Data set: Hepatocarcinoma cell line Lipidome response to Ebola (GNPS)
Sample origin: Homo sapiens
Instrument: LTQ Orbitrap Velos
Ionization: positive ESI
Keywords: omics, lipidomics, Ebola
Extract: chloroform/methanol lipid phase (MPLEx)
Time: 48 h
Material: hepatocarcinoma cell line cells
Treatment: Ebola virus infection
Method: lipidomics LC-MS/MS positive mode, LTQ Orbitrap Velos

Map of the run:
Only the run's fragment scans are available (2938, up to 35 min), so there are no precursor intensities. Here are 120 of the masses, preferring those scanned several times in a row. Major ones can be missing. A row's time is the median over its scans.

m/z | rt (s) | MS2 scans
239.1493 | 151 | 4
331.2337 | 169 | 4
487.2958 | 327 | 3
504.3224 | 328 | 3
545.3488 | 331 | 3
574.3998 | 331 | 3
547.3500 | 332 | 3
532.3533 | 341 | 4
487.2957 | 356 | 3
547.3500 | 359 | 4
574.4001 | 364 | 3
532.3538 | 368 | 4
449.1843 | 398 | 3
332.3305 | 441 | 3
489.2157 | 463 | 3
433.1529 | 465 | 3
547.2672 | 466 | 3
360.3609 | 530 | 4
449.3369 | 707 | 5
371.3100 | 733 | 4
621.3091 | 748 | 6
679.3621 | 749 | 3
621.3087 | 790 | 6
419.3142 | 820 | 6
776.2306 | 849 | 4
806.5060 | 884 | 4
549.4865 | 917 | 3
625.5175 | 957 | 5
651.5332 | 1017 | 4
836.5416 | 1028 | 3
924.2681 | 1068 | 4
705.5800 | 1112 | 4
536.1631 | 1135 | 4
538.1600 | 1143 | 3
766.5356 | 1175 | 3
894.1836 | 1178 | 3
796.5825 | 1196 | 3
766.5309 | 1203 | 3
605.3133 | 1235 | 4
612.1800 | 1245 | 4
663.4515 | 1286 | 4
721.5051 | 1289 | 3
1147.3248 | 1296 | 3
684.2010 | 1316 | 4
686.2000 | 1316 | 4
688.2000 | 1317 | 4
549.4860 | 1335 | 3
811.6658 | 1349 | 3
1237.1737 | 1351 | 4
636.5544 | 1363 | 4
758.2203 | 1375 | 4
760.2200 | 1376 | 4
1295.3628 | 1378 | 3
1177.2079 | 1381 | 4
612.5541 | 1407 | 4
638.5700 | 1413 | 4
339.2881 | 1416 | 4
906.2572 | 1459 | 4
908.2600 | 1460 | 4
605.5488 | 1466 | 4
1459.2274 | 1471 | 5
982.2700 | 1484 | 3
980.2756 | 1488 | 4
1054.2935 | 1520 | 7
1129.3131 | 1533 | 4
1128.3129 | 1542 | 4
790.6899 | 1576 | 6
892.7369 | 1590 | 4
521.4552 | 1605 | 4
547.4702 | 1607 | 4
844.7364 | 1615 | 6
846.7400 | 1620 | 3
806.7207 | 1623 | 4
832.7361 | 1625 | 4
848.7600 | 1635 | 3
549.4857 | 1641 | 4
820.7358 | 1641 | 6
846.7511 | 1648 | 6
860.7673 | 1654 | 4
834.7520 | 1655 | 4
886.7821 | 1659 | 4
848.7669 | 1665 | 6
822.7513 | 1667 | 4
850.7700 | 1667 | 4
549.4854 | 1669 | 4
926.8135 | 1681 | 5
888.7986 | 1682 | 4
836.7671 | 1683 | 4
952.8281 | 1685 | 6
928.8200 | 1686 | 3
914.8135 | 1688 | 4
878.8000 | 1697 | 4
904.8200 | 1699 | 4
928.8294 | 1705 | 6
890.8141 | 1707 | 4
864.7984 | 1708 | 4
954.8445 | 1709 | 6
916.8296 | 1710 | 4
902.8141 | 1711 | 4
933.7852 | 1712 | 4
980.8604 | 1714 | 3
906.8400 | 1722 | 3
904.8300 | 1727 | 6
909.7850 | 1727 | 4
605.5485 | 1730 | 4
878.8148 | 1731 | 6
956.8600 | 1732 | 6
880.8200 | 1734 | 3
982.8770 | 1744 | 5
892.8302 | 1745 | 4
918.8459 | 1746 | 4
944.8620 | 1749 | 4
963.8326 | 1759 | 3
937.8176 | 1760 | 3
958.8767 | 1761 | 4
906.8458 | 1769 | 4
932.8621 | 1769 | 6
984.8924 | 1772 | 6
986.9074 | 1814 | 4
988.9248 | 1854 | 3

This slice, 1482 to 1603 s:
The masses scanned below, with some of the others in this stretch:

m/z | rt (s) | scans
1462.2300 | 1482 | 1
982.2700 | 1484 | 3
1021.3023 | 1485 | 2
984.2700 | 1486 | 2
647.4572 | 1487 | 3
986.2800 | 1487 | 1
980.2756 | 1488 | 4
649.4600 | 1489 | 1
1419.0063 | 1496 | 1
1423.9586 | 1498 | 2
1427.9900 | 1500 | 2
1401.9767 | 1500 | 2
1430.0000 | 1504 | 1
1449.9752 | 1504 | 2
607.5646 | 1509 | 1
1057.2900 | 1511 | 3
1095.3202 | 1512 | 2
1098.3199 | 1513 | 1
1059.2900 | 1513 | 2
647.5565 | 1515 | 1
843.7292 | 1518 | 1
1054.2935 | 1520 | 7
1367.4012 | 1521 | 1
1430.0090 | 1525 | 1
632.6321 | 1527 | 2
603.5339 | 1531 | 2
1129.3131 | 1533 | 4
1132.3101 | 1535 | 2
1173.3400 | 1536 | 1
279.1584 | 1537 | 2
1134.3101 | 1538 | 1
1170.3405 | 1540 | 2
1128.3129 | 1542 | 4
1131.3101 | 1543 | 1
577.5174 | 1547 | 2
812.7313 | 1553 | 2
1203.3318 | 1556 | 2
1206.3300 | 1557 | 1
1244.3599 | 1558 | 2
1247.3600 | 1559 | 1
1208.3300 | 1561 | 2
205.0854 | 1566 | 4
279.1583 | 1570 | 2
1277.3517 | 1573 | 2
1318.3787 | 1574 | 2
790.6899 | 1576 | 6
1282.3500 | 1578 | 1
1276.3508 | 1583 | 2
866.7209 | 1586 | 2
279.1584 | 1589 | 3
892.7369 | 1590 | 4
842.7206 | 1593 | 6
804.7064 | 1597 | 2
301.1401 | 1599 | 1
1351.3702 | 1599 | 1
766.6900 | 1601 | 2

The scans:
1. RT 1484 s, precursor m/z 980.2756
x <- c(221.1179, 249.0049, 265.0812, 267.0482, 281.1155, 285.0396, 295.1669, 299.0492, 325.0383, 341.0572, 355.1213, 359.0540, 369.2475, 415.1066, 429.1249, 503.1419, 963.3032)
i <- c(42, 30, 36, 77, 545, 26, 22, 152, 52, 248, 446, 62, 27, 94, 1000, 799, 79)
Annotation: Likely siloxane background ion. A better scan would help confirm this.

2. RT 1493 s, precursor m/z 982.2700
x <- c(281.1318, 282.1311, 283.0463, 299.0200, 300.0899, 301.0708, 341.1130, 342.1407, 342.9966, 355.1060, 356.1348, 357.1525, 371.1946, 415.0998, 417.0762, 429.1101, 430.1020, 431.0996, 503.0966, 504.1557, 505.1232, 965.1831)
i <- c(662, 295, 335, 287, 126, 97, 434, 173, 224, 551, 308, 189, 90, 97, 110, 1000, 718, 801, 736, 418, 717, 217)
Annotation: Likely siloxane background ion. A better scan would help confirm this.

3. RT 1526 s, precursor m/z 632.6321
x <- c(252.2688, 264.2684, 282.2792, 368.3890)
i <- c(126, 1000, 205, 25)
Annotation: The fragments point to ceramide: Cer 18:1;O2/24:0, C42H83NO3, [M+H-H2O]+. Double-bond positions are not determined.
Annotated peaks: 252.2688 C17H34N+ | 264.2684 C18H34N+ | 282.2792 C18H36NO+

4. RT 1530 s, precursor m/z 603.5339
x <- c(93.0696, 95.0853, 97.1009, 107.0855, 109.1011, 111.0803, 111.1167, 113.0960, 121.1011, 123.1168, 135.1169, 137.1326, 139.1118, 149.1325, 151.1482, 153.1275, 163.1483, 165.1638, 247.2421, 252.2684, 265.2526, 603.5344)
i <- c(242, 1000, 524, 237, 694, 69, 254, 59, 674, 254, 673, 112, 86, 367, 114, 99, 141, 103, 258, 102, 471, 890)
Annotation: C39H71O4+; most likely C39H72O5 as [M+H-H2O]+. No structure assigned.
Annotated peaks: 93.0696 C7H9+ | 95.0853 C7H11+ | 97.1009 C7H13+ | 107.0855 C8H11+ | 109.1011 C8H13+ | 111.0803 C7H11O+ | 111.1167 C8H15+ | 113.0960 C7H13O+ | 121.1011 C9H13+ | 123.1168 C9H15+ | 135.1169 C10H15+ | 137.1326 C10H17+ | 139.1118 C9H15O+ | 149.1325 C11H17+ | 151.1482 C11H19+ | 153.1275 C10H17O+ | 163.1483 C12H19+ | 165.1638 C12H21+ | 247.2421 C18H31+ | 265.2526 C18H33O+ | 603.5344 C39H71O4+ precursor

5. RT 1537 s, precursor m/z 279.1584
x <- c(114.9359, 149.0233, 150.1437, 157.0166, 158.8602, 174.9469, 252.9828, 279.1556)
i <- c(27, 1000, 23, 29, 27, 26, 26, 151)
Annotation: C16H23O4+; most likely C16H22O4 as [M+H]+. No structure assigned.
Annotated peaks: 149.0233 C8H5O3+ | 279.1556 C16H23O4+ precursor
Candidates for C16H22O4 [M+H]+, with the chance of each: Diisobutyl phthalate, CC(C)COC(=O)c1ccccc1C(=O)OCC(C)C (0.22) | Dibutyl phthalate, CCCCOC(=O)c1ccccc1C(=O)OCCCC (0.07) | Octyl hydrogen phthalate, CCCCCCCCOC(=O)c1ccccc1C(=O)O (0.07) | other (0.64)

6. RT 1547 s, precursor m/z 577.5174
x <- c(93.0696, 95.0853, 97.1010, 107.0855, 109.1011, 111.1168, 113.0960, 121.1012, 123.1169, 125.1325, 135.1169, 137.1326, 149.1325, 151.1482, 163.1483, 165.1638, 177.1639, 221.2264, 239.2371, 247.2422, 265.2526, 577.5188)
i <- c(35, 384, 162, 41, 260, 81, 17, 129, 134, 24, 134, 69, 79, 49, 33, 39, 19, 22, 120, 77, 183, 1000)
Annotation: Composition C37H69O4+; not identified further.
Annotated peaks: 93.0696 C7H9+ | 95.0853 C7H11+ | 97.1010 C7H13+ | 107.0855 C8H11+ | 109.1011 C8H13+ | 111.1168 C8H15+ | 113.0960 C7H13O+ | 121.1012 C9H13+ | 123.1169 C9H15+ | 125.1325 C9H17+ | 135.1169 C10H15+ | 137.1326 C10H17+ | 149.1325 C11H17+ | 151.1482 C11H19+ | 163.1483 C12H19+ | 165.1638 C12H21+ | 177.1639 C13H21+ | 221.2264 C16H29+ | 239.2371 C16H31O+ | 247.2422 C18H31+ | 265.2526 C18H33O+ | 577.5188 C37H69O4+ precursor

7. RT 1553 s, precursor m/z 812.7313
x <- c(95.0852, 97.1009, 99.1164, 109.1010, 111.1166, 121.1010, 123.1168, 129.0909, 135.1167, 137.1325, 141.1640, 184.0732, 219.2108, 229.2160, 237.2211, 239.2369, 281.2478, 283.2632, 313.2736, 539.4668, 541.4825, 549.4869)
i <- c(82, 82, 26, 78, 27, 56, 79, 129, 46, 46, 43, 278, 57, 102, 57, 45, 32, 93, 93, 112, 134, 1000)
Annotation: Tentative composition C49H98NO7+. Much of the strong signal is not assigned to this ion.

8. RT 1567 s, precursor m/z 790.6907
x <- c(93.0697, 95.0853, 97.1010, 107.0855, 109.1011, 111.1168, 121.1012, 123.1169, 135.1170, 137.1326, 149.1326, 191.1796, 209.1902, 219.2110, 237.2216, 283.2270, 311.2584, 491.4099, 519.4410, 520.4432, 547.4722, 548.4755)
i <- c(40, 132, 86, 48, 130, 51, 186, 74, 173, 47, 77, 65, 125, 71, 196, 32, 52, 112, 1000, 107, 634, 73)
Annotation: [M+NH4]+ of TG 46:3, C49H88O6 (rule-based lipid annotation). Sum composition; the individual chains are not resolved.
Annotated peaks: 93.0697 C7H9+ | 95.0853 C7H11+ | 97.1010 C7H13+ | 107.0855 C8H11+ | 109.1011 C8H13+ | 111.1168 C8H15+ | 121.1012 C9H13+ | 123.1169 C9H15+ | 135.1170 C10H15+ | 137.1326 C10H17+ | 149.1326 C11H17+ | 191.1796 C14H23+ | 209.1902 C14H25O+ | 219.2110 C16H27+ | 237.2216 C16H29O+ | 311.2584 C19H35O3+ | 491.4099 C31H55O4+ | 519.4410 C33H59O4+ | 547.4722 C35H63O4+

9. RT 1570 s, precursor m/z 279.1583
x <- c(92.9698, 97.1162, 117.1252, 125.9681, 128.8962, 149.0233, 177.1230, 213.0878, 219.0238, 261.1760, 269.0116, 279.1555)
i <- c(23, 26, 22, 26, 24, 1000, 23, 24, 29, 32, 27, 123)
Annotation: C16H23O4+; most likely C16H22O4 as [M+H]+. No structure assigned.
Annotated peaks: 149.0233 C8H5O3+ | 279.1555 C16H23O4+ precursor
Candidates for C16H22O4 [M+H]+, with the chance of each: Diisobutyl phthalate, CC(C)COC(=O)c1ccccc1C(=O)OCC(C)C (0.29) | Dibutyl phthalate, CCCCOC(=O)c1ccccc1C(=O)OCCCC (0.07) | Octyl hydrogen phthalate, CCCCCCCCOC(=O)c1ccccc1C(=O)O (0.07) | other (0.57)

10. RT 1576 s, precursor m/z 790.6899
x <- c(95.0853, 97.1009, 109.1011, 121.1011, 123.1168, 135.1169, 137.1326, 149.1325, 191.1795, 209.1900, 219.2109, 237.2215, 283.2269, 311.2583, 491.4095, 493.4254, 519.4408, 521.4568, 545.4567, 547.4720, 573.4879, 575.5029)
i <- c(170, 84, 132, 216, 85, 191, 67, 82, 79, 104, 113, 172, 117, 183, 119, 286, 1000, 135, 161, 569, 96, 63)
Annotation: triacylglycerol; TG 46:3; C49H88O6; [M+NH4]+.
Annotated peaks: 95.0853 C7H11+ | 97.1009 C7H13+ | 109.1011 C8H13+ | 121.1011 C9H13+ | 123.1168 C9H15+ | 135.1169 C10H15+ | 137.1326 C10H17+ | 149.1325 C11H17+ | 191.1795 C14H23+ | 209.1900 C14H25O+ | 219.2109 C16H27+ | 237.2215 C16H29O+ | 283.2269 C17H31O3+ | 311.2583 C19H35O3+ | 491.4095 C31H55O4+ | 493.4254 C31H57O4+ | 519.4408 C33H59O4+ | 521.4568 C33H61O4+ | 545.4567 C35H61O4+ | 547.4720 C35H63O4+ | 573.4879 C37H65O4+ | 575.5029 C37H67O4+

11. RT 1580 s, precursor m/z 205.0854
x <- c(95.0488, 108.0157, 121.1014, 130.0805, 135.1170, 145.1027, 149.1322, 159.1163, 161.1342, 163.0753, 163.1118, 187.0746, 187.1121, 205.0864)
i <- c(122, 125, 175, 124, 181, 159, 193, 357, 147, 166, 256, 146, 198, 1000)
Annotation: Tentative composition C12H13O3+. A better scan would help confirm this.

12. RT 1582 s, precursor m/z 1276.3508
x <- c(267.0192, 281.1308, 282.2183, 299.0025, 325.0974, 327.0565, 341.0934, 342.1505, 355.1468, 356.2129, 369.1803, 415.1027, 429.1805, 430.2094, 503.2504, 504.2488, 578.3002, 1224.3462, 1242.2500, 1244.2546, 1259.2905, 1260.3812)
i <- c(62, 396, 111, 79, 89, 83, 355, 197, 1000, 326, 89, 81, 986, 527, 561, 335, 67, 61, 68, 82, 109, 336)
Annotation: Likely siloxane background ion. A better scan would help confirm this.

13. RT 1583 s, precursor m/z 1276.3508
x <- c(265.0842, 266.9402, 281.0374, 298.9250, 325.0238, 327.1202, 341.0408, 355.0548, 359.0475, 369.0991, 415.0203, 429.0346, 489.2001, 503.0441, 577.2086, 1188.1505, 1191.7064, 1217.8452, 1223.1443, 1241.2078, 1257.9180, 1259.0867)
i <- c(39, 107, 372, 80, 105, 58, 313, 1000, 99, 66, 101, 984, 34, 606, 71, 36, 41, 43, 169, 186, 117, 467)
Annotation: Likely siloxane background ion. A better scan would help confirm this.

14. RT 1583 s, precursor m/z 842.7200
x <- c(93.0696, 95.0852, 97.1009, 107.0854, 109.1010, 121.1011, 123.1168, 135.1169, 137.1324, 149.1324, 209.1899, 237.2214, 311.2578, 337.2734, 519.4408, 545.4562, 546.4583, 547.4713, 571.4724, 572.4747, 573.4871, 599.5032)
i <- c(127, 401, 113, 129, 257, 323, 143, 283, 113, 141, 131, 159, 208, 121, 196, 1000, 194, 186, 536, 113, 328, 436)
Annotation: triacylglycerol; TG 50:5; C53H92O6; [M+NH4]+.
Annotated peaks: 93.0696 C7H9+ | 95.0852 C7H11+ | 97.1009 C7H13+ | 107.0854 C8H11+ | 109.1010 C8H13+ | 121.1011 C9H13+ | 123.1168 C9H15+ | 135.1169 C10H15+ | 137.1324 C10H17+ | 149.1324 C11H17+ | 209.1899 C14H25O+ | 237.2214 C16H29O+ | 311.2578 C19H35O3+ | 337.2734 C21H37O3+ | 519.4408 C33H59O4+ | 545.4562 C35H61O4+ | 547.4713 C35H63O4+ | 571.4724 C37H63O4+ | 573.4871 C37H65O4+ | 599.5032 C39H67O4+

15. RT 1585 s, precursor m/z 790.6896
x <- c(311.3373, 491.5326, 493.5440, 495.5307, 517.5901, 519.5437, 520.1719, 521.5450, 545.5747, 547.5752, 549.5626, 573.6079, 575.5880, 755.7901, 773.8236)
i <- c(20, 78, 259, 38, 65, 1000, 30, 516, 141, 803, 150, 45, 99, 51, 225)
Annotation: Composition C49H92NO6+; not identified further. A better scan would help confirm this.

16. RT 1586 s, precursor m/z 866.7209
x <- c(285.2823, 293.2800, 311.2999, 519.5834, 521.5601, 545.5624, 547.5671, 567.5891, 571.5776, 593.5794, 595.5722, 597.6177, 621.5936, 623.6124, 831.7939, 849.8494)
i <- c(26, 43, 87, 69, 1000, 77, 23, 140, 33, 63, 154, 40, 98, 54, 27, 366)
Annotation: Tentative composition C55H96NO6+. A better scan would help confirm this.

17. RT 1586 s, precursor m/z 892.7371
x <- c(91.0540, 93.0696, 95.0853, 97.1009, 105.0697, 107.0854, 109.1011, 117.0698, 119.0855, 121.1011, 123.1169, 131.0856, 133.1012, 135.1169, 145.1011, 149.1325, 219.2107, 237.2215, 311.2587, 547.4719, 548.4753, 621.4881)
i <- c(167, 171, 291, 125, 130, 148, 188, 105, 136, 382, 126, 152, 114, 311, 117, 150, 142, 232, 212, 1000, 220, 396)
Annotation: [M+NH4]+ of TG 54:8, C57H94O6 (rule-based lipid annotation).
Annotated peaks: 91.0540 C7H7+ | 93.0696 C7H9+ | 95.0853 C7H11+ | 97.1009 C7H13+ | 105.0697 C8H9+ | 107.0854 C8H11+ | 109.1011 C8H13+ | 117.0698 C9H9+ | 119.0855 C9H11+ | 121.1011 C9H13+ | 123.1169 C9H15+ | 131.0856 C10H11+ | 133.1012 C10H13+ | 135.1169 C10H15+ | 145.1011 C11H13+ | 149.1325 C11H17+ | 219.2107 C16H27+ | 237.2215 C16H29O+ | 311.2587 C19H35O3+ | 547.4719 C35H63O4+ | 621.4881 C41H65O4+

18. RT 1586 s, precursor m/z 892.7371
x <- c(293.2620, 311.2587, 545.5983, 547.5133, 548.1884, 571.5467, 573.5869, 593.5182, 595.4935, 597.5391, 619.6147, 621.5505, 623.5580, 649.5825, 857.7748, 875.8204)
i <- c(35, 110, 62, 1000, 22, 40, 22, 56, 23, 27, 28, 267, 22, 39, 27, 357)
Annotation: Composition C57H98NO6+; not identified further. A better scan would help confirm this.

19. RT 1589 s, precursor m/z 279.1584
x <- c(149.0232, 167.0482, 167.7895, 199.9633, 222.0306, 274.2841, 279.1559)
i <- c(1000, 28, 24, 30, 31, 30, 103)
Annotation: C16H23O4+; most likely C16H22O4 as [M+H]+. No structure assigned.
Annotated peaks: 149.0232 C8H5O3+ | 279.1559 C16H23O4+ precursor
Candidates for C16H22O4 [M+H]+, with the chance of each: Dibutyl phthalate, CCCCOC(=O)c1ccccc1C(=O)OCCCC (0.29) | Diisobutyl phthalate, CC(C)COC(=O)c1ccccc1C(=O)OCC(C)C (0.08) | Octyl hydrogen phthalate, CCCCCCCCOC(=O)c1ccccc1C(=O)O (0.07) | other (0.56)

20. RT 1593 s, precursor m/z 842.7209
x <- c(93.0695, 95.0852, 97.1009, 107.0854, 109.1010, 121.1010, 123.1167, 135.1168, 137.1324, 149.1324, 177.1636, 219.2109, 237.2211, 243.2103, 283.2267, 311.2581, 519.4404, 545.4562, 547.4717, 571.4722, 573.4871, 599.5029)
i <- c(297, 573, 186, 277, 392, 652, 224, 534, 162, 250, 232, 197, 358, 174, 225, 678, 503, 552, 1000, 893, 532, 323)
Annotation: [M+NH4]+ of TG 50:5, C53H92O6 (rule-based lipid annotation). Only the total of carbons and double bonds is known.
Annotated peaks: 93.0695 C7H9+ | 95.0852 C7H11+ | 97.1009 C7H13+ | 107.0854 C8H11+ | 109.1010 C8H13+ | 121.1010 C9H13+ | 123.1167 C9H15+ | 135.1168 C10H15+ | 137.1324 C10H17+ | 149.1324 C11H17+ | 177.1636 C13H21+ | 219.2109 C16H27+ | 237.2211 C16H29O+ | 243.2103 C18H27+ | 283.2267 C17H31O3+ | 311.2581 C19H35O3+ | 519.4404 C33H59O4+ | 545.4562 C35H61O4+ | 547.4717 C35H63O4+ | 571.4722 C37H63O4+ | 573.4871 C37H65O4+ | 599.5029 C39H67O4+

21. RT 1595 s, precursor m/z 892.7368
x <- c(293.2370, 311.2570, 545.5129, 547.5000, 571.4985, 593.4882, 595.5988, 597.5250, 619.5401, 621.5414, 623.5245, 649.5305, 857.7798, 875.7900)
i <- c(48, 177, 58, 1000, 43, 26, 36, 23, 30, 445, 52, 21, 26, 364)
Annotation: Composition C57H98NO6+; not identified further. A better scan would help confirm this.

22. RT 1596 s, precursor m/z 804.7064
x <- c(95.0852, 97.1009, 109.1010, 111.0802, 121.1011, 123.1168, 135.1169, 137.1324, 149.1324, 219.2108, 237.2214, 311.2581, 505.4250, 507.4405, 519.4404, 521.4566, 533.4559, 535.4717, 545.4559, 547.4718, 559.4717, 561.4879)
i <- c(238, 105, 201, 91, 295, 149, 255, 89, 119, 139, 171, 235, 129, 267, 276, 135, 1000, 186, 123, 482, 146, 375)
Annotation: [M+NH4]+ of TG 47:3, C50H90O6 (rule-based lipid annotation). Sum composition; the individual chains are not resolved.
Annotated peaks: 95.0852 C7H11+ | 97.1009 C7H13+ | 109.1010 C8H13+ | 111.0802 C7H11O+ | 121.1011 C9H13+ | 123.1168 C9H15+ | 135.1169 C10H15+ | 137.1324 C10H17+ | 149.1324 C11H17+ | 219.2108 C16H27+ | 237.2214 C16H29O+ | 311.2581 C19H35O3+ | 505.4250 C32H57O4+ | 507.4405 C32H59O4+ | 519.4404 C33H59O4+ | 521.4566 C33H61O4+ | 533.4559 C34H61O4+ | 535.4717 C34H63O4+ | 545.4559 C35H61O4+ | 547.4718 C35H63O4+ | 559.4717 C36H63O4+ | 561.4879 C36H65O4+

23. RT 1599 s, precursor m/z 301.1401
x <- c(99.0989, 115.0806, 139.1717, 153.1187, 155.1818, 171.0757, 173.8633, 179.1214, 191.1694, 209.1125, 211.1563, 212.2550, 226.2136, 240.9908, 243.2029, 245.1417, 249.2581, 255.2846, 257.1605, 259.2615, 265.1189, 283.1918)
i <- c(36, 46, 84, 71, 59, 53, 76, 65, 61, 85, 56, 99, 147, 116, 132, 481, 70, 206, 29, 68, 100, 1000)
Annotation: Composition C16H22NaO4+; not identified further. This ion alone may not settle the call.

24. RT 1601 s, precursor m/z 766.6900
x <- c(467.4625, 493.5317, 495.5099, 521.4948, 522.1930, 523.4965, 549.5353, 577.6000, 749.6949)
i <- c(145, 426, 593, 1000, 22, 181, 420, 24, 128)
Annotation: Tentative composition C47H92NO6+.

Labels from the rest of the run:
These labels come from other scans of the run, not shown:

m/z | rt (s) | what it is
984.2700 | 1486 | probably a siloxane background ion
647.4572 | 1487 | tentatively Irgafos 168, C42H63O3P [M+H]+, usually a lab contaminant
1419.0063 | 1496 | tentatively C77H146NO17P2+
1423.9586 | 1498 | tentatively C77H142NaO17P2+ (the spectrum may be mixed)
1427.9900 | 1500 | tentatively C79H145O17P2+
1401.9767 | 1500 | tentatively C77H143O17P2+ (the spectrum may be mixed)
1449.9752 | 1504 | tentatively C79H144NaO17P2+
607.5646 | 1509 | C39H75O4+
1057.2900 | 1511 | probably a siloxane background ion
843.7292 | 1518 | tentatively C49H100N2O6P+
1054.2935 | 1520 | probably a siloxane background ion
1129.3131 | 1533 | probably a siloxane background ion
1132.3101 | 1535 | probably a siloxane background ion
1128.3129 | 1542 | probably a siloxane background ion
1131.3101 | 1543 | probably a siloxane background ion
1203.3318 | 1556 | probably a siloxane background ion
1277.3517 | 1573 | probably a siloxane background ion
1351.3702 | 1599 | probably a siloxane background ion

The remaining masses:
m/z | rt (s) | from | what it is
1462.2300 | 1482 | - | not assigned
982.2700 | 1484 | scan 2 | probably a siloxane background ion
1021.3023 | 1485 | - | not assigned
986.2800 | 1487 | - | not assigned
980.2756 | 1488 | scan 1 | probably a siloxane background ion
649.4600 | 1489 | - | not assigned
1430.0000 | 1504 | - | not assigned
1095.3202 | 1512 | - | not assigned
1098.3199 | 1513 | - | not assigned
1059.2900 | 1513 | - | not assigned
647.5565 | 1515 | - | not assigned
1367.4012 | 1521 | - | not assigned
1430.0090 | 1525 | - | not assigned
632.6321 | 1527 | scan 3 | Cer 18:1;O2/24:0, C42H83NO3 [M+H-H2O]+
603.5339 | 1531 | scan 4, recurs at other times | probably C39H72O5 [M+H-H2O]+ (perhaps background, or a peak's tail)
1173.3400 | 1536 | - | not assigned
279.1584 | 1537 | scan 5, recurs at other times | probably C16H22O4 [M+H]+ (perhaps background, or a peak's tail)
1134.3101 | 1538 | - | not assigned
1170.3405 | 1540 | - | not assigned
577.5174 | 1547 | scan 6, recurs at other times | C37H69O4+ (perhaps background, or a peak's tail)
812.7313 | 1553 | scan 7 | tentatively C49H98NO7+ (the spectrum may be mixed)
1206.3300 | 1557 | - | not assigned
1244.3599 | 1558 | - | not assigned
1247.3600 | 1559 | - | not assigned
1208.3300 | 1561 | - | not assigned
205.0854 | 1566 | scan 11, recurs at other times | tentatively C12H13O3+ (perhaps background, or a peak's tail)
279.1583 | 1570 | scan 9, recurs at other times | probably C16H22O4 [M+H]+ (perhaps background, or a peak's tail)
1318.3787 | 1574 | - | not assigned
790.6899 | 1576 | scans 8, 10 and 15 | TG 46:3, C49H88O6 [M+NH4]+
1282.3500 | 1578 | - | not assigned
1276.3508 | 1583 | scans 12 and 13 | probably a siloxane background ion
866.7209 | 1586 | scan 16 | tentatively C55H96NO6+
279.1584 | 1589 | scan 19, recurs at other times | probably C16H22O4 [M+H]+ (perhaps background, or a peak's tail)
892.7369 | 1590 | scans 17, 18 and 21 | TG 54:8, C57H94O6 [M+NH4]+
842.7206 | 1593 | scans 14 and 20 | TG 50:5, C53H92O6 [M+NH4]+
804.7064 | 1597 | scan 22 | TG 47:3, C50H90O6 [M+NH4]+
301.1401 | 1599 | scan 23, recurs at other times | probably C16H22NaO4+ (perhaps background, or a peak's tail)
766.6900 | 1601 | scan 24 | tentatively C47H92NO6+